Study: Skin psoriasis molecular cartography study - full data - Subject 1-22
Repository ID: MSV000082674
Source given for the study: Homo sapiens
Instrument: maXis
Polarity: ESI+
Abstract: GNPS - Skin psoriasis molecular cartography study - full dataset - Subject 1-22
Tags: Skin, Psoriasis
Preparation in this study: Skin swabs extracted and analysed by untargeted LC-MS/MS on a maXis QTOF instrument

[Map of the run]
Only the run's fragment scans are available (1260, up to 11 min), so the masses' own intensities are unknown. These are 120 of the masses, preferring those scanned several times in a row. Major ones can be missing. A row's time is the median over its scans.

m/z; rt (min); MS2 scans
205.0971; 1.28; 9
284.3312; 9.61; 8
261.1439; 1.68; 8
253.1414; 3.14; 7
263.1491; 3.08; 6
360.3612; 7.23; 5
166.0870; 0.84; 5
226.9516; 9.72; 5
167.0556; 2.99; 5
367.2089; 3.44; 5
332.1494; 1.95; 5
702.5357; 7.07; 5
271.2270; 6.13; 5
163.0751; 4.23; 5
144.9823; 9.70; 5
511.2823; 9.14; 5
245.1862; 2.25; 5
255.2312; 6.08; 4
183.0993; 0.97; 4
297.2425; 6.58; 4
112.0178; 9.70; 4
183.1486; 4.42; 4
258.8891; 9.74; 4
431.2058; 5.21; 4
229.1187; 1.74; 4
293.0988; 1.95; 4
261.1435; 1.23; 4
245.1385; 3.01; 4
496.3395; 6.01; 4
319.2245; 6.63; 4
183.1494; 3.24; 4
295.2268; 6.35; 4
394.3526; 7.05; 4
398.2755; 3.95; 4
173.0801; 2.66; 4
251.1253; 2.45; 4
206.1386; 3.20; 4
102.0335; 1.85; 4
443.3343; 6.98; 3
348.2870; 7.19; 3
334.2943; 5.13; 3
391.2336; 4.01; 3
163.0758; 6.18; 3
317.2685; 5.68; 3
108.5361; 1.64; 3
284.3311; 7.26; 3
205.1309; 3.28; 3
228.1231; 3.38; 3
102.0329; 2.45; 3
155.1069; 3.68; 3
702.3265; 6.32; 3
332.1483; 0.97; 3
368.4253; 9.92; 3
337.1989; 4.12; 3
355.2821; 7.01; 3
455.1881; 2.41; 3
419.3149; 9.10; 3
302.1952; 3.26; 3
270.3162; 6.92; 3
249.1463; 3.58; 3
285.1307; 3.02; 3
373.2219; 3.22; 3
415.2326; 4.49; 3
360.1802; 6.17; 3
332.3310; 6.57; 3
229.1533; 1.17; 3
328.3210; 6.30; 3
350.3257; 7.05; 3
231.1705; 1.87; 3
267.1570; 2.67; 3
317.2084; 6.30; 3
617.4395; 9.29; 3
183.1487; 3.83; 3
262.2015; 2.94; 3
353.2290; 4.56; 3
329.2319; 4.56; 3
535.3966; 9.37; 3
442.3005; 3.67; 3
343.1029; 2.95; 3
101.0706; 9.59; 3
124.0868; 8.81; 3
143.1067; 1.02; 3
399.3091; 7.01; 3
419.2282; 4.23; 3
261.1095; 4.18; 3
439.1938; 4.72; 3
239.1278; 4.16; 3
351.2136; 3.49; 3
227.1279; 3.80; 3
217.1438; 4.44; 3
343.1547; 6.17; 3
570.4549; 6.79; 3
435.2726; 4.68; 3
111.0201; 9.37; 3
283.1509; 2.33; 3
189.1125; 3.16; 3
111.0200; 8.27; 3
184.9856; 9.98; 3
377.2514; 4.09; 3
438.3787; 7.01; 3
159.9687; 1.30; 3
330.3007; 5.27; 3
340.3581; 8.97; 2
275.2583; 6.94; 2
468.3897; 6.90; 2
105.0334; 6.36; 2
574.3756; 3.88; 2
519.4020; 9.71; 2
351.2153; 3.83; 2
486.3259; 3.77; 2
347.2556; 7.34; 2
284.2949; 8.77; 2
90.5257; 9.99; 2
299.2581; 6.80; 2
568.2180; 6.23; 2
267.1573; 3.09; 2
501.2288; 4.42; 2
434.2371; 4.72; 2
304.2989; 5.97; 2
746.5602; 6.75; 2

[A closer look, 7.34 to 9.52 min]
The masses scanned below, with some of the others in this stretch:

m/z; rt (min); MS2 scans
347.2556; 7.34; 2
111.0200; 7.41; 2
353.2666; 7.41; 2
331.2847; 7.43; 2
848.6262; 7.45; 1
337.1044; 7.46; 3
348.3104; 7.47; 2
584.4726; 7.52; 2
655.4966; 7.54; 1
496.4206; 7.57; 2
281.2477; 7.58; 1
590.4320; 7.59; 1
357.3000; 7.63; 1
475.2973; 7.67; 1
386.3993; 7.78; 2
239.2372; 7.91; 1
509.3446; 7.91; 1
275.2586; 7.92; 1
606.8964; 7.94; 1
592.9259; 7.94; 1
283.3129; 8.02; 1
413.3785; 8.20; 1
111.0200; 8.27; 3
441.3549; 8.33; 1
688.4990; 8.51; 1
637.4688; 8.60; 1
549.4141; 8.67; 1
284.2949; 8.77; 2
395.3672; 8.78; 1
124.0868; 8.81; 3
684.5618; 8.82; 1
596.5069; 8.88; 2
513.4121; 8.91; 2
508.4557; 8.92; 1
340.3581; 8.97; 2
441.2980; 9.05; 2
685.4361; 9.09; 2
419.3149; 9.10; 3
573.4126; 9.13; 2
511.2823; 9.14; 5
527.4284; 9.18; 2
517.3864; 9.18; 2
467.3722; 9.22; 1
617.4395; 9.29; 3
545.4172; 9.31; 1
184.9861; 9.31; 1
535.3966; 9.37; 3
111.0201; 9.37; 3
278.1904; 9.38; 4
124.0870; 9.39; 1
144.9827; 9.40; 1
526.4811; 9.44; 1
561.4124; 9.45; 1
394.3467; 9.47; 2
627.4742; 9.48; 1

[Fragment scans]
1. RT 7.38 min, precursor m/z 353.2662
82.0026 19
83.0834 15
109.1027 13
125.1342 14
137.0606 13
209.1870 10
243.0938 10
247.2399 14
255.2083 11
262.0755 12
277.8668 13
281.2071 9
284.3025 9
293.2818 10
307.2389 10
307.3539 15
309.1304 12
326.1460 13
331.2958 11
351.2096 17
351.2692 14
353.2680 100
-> The ion is C19H38NaO4+. This ion alone may not settle the call.

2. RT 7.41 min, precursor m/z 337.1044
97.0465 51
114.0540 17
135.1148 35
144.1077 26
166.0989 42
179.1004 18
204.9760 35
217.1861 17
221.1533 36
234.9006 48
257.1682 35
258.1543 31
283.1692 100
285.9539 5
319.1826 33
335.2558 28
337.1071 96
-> Ion formula probably C18H18NaO5+. A better scan would help confirm this.

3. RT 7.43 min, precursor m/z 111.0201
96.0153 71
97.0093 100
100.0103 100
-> Ion formula probably C2H8O3P+. Much of the strong signal is not assigned to this ion.

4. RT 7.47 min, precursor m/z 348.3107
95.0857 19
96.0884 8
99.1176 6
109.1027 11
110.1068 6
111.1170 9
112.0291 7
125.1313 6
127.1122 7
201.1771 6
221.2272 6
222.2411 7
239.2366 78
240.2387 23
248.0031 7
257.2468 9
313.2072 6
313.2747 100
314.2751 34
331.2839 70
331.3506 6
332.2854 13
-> Losses from the precursor: NH3 to 331.2839, H2O + NH3 to 313.2747. Assigned product ions: 331.2839 C19H39O4+, 313.2747 C19H37O3+, 257.2468 C16H33O2+, 239.2366 C16H31O+, 111.1170 C8H15+, 95.0857 C7H11+. Tentatively the lipid MG 16:0 (C19H38O4, [M+NH4]+). (p = 0.53)

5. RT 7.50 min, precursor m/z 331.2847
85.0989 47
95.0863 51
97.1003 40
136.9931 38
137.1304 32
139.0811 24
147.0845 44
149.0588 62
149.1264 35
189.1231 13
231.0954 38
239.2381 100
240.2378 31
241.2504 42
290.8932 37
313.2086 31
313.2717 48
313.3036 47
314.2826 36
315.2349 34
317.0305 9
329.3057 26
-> Comes out with scan 4, and together they fit one molecule, C19H38O4, as [M+NH4]+ there and [M+H]+ here. So this ion is probably C19H39O4+.

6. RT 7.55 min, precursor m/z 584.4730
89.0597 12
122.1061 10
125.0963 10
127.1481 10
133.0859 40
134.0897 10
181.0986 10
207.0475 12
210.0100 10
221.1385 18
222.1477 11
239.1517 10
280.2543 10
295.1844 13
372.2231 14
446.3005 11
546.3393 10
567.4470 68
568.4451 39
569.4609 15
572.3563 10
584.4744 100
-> Losses from the precursor: NH3 to 567.4470. Ion formula probably C30H66NO9+. (p = 0.74)

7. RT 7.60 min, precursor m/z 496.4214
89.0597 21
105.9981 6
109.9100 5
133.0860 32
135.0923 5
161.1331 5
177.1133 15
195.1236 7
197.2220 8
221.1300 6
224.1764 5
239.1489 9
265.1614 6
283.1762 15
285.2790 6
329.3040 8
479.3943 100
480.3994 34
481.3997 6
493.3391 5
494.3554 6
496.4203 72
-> Losses from the precursor: NH3 to 479.3943. [M+NH4]+ of C26H54O7; a weak lead is 3,6,9,12,15,18-Hexaoxadotriacontan-1-ol, CCCCCCCCCCCCCCOCCOCCOCCOCCOCCOCCO or something close to it. (p = 0.63)

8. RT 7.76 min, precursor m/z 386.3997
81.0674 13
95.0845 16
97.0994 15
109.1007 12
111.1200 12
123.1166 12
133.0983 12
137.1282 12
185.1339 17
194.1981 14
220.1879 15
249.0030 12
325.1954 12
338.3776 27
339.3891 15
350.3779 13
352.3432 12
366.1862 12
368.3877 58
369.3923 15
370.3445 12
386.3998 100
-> Losses from the precursor: H2O to 368.3877, 2 H2O to 350.3779. Fragments: 368.3877 C24H50NO+, 350.3779 C24H48N+, 338.3776 C23H48N+, 95.0845 C7H11+. Ion formula probably C24H52NO2+.

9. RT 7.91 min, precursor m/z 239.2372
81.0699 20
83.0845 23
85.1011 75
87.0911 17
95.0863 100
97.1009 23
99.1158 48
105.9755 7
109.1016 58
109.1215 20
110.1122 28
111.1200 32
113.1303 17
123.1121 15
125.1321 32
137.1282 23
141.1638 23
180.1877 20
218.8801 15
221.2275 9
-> The ion is C16H31O+. (p = 1.00)

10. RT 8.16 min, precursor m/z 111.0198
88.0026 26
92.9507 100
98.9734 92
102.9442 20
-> Ion formula probably C2H8O3P+. A better scan would help confirm this. Much of the strong signal is not assigned to this ion.

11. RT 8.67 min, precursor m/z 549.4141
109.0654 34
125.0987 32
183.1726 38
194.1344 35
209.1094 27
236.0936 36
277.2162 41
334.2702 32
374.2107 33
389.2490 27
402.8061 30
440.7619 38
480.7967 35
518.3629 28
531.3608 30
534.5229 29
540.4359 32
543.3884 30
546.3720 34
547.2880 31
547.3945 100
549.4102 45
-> By mass alone: 109.0654 C7H9O+. No formula scored well. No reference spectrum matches.

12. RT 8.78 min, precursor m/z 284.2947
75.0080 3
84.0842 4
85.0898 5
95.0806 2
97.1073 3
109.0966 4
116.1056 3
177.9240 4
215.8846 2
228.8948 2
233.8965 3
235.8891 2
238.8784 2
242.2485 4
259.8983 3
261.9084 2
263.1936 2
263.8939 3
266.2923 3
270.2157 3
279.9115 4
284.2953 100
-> Losses from the precursor: C3H6 to 242.2485. Ion C18H38NO+, likely [M+H]+ of C18H37NO; structure open.

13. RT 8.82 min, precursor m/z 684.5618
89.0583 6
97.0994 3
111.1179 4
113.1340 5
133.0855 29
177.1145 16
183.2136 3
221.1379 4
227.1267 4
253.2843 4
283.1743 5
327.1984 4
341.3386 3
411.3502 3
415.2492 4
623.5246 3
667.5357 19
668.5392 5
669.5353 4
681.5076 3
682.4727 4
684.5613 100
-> Fragments: 667.5357 C36H75O10+, 283.1743 C12H27O7+, 227.1267 C12H19O4+, 111.1179 C8H15+. The ion is C36H78NO10+. (p = 0.98)

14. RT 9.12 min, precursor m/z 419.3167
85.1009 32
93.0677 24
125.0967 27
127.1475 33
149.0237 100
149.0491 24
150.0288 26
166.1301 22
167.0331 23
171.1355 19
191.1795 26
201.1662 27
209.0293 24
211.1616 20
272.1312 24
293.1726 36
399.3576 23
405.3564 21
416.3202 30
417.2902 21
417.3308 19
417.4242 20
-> Ion formula probably C26H43O4+. Much of the strong signal is not assigned to this ion.

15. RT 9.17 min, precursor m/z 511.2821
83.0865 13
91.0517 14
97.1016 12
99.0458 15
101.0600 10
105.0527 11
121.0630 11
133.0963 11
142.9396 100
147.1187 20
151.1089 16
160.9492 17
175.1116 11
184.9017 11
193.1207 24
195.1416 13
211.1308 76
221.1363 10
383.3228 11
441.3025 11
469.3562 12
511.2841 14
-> By mass alone: 133.0963 C5H13N2O2+, 97.1016 C7H13+, 83.0865 C6H11+. No formula scored well. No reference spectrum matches.

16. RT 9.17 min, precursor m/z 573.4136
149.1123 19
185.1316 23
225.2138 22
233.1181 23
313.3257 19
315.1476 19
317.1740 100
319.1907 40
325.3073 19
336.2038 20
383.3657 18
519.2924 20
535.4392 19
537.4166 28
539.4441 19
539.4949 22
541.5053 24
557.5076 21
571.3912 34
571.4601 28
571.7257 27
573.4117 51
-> The ion is C33H58NaO6+. A better scan would help confirm this.

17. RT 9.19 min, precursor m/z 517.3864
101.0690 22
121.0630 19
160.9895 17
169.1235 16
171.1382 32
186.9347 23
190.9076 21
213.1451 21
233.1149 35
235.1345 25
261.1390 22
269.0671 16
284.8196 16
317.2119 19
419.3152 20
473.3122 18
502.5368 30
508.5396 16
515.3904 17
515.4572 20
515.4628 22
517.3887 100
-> Ion formula probably C30H54NaO5+. A better scan would help confirm this. Much of the strong signal is not assigned to this ion.

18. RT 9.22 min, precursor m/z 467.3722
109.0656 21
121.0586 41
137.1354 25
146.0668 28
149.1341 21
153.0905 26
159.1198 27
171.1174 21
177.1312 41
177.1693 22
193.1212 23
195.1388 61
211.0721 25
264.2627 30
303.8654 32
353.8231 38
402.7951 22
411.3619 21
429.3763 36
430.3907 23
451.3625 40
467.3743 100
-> By mass alone: 171.1174 C13H15+, 109.0656 C7H9O+. No formula scored well. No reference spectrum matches.

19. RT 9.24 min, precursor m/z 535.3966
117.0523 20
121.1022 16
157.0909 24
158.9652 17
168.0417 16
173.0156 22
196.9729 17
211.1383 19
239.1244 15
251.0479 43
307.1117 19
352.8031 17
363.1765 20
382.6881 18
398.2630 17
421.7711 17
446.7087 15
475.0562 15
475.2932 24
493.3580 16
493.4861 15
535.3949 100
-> By mass alone: 121.1022 C9H13+. No formula scored well. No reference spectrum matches.

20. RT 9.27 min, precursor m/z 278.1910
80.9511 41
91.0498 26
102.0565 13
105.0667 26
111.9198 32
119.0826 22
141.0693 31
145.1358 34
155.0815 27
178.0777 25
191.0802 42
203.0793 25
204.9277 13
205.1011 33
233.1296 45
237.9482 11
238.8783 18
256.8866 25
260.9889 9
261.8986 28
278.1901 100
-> Ion formula probably C20H24N+. Much of the strong signal is not assigned to this ion.

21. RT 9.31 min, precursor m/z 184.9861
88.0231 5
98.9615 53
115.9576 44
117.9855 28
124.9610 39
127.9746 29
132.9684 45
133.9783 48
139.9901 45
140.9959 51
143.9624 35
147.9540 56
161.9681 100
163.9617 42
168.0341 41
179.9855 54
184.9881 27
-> Likely inorganic or metal-containing ion. A better scan would help confirm this. (p = 0.73)

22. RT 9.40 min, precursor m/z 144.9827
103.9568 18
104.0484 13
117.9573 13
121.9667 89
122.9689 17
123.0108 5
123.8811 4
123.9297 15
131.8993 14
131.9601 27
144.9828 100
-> Reads as chromium adduct ion (CrC2H7NO3+). (p = 0.86)

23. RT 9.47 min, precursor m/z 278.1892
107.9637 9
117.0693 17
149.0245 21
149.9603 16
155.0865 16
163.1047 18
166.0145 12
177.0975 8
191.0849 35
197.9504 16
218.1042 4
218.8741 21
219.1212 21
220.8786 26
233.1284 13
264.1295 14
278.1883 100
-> Fragment formulas: 191.0849 C15H11+, 155.0865 C12H11+, 117.0693 C9H9+. Ion formula probably C20H24N+.

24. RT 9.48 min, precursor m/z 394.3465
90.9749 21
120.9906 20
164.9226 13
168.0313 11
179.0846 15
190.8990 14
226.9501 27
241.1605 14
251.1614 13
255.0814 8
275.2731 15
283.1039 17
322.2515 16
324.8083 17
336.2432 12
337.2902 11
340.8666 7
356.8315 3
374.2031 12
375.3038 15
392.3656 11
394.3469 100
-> Ion formula probably C28H44N+. A better scan would help confirm this. Much of the strong signal is not assigned to this ion.

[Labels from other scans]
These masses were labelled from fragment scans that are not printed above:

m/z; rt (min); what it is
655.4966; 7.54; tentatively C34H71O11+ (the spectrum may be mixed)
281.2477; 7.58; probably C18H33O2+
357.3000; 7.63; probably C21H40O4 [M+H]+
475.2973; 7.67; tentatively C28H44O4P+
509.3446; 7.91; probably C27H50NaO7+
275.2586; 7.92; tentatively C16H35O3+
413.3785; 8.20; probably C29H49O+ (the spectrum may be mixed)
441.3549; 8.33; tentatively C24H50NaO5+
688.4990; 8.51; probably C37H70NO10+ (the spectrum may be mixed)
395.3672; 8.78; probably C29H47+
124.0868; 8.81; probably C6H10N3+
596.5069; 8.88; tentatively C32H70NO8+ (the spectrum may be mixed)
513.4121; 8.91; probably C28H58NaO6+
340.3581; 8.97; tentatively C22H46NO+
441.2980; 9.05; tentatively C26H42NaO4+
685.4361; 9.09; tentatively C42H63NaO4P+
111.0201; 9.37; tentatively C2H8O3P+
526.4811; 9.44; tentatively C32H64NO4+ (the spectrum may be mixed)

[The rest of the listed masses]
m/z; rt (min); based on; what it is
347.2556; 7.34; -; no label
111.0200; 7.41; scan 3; tentatively C2H8O3P+ (the spectrum may be mixed)
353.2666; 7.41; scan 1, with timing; probably [M+Na]+ of the molecule that gives 348.3104 (tentatively MG 16:0)
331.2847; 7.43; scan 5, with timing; probably [M+H]+ of the molecule that gives 348.3104 (tentatively MG 16:0)
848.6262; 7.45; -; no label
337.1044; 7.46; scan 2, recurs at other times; tentatively C18H18NaO5+ (perhaps background, or a peak's tail)
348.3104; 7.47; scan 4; tentatively MG 16:0, C19H38O4 [M+NH4]+
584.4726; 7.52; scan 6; tentatively C30H66NO9+
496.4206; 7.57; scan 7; tentatively 3,6,9,12,15,18-Hexaoxadotriacontan-1-ol or an isomer, C26H54O7 [M+NH4]+, usually a lab contaminant
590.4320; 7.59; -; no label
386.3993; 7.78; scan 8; tentatively C24H52NO2+
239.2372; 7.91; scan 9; C16H31O+
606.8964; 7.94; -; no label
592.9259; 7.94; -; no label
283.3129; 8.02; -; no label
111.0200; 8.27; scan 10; tentatively C2H8O3P+ (the spectrum may be mixed)
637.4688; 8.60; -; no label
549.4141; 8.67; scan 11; no label
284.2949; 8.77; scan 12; probably C18H37NO [M+H]+
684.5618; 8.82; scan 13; C36H78NO10+
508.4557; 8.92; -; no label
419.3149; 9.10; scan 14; tentatively C26H43O4+ (the spectrum may be mixed)
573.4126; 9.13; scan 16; probably C33H58NaO6+
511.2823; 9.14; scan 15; no label
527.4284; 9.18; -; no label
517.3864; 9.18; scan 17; tentatively C30H54NaO5+ (the spectrum may be mixed)
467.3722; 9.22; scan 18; no label
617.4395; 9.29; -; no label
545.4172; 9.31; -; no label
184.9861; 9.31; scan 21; probably an inorganic or metal-containing ion
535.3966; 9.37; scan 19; no label
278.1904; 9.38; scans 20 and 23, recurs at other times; tentatively C20H24N+ (the spectrum may be mixed) (perhaps background, or a peak's tail)
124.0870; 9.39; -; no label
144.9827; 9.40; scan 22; probably a chromium adduct ion
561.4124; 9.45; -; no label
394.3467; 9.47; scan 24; tentatively C28H44N+ (the spectrum may be mixed)
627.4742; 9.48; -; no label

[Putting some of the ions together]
- At 7.47 min, 3 masses probably come from one molecule, tentatively MG 16:0 (C19H38O4): 348.3104 [M+NH4]+, 331.2847 [M+H]+ and 353.2666 [M+Na]+.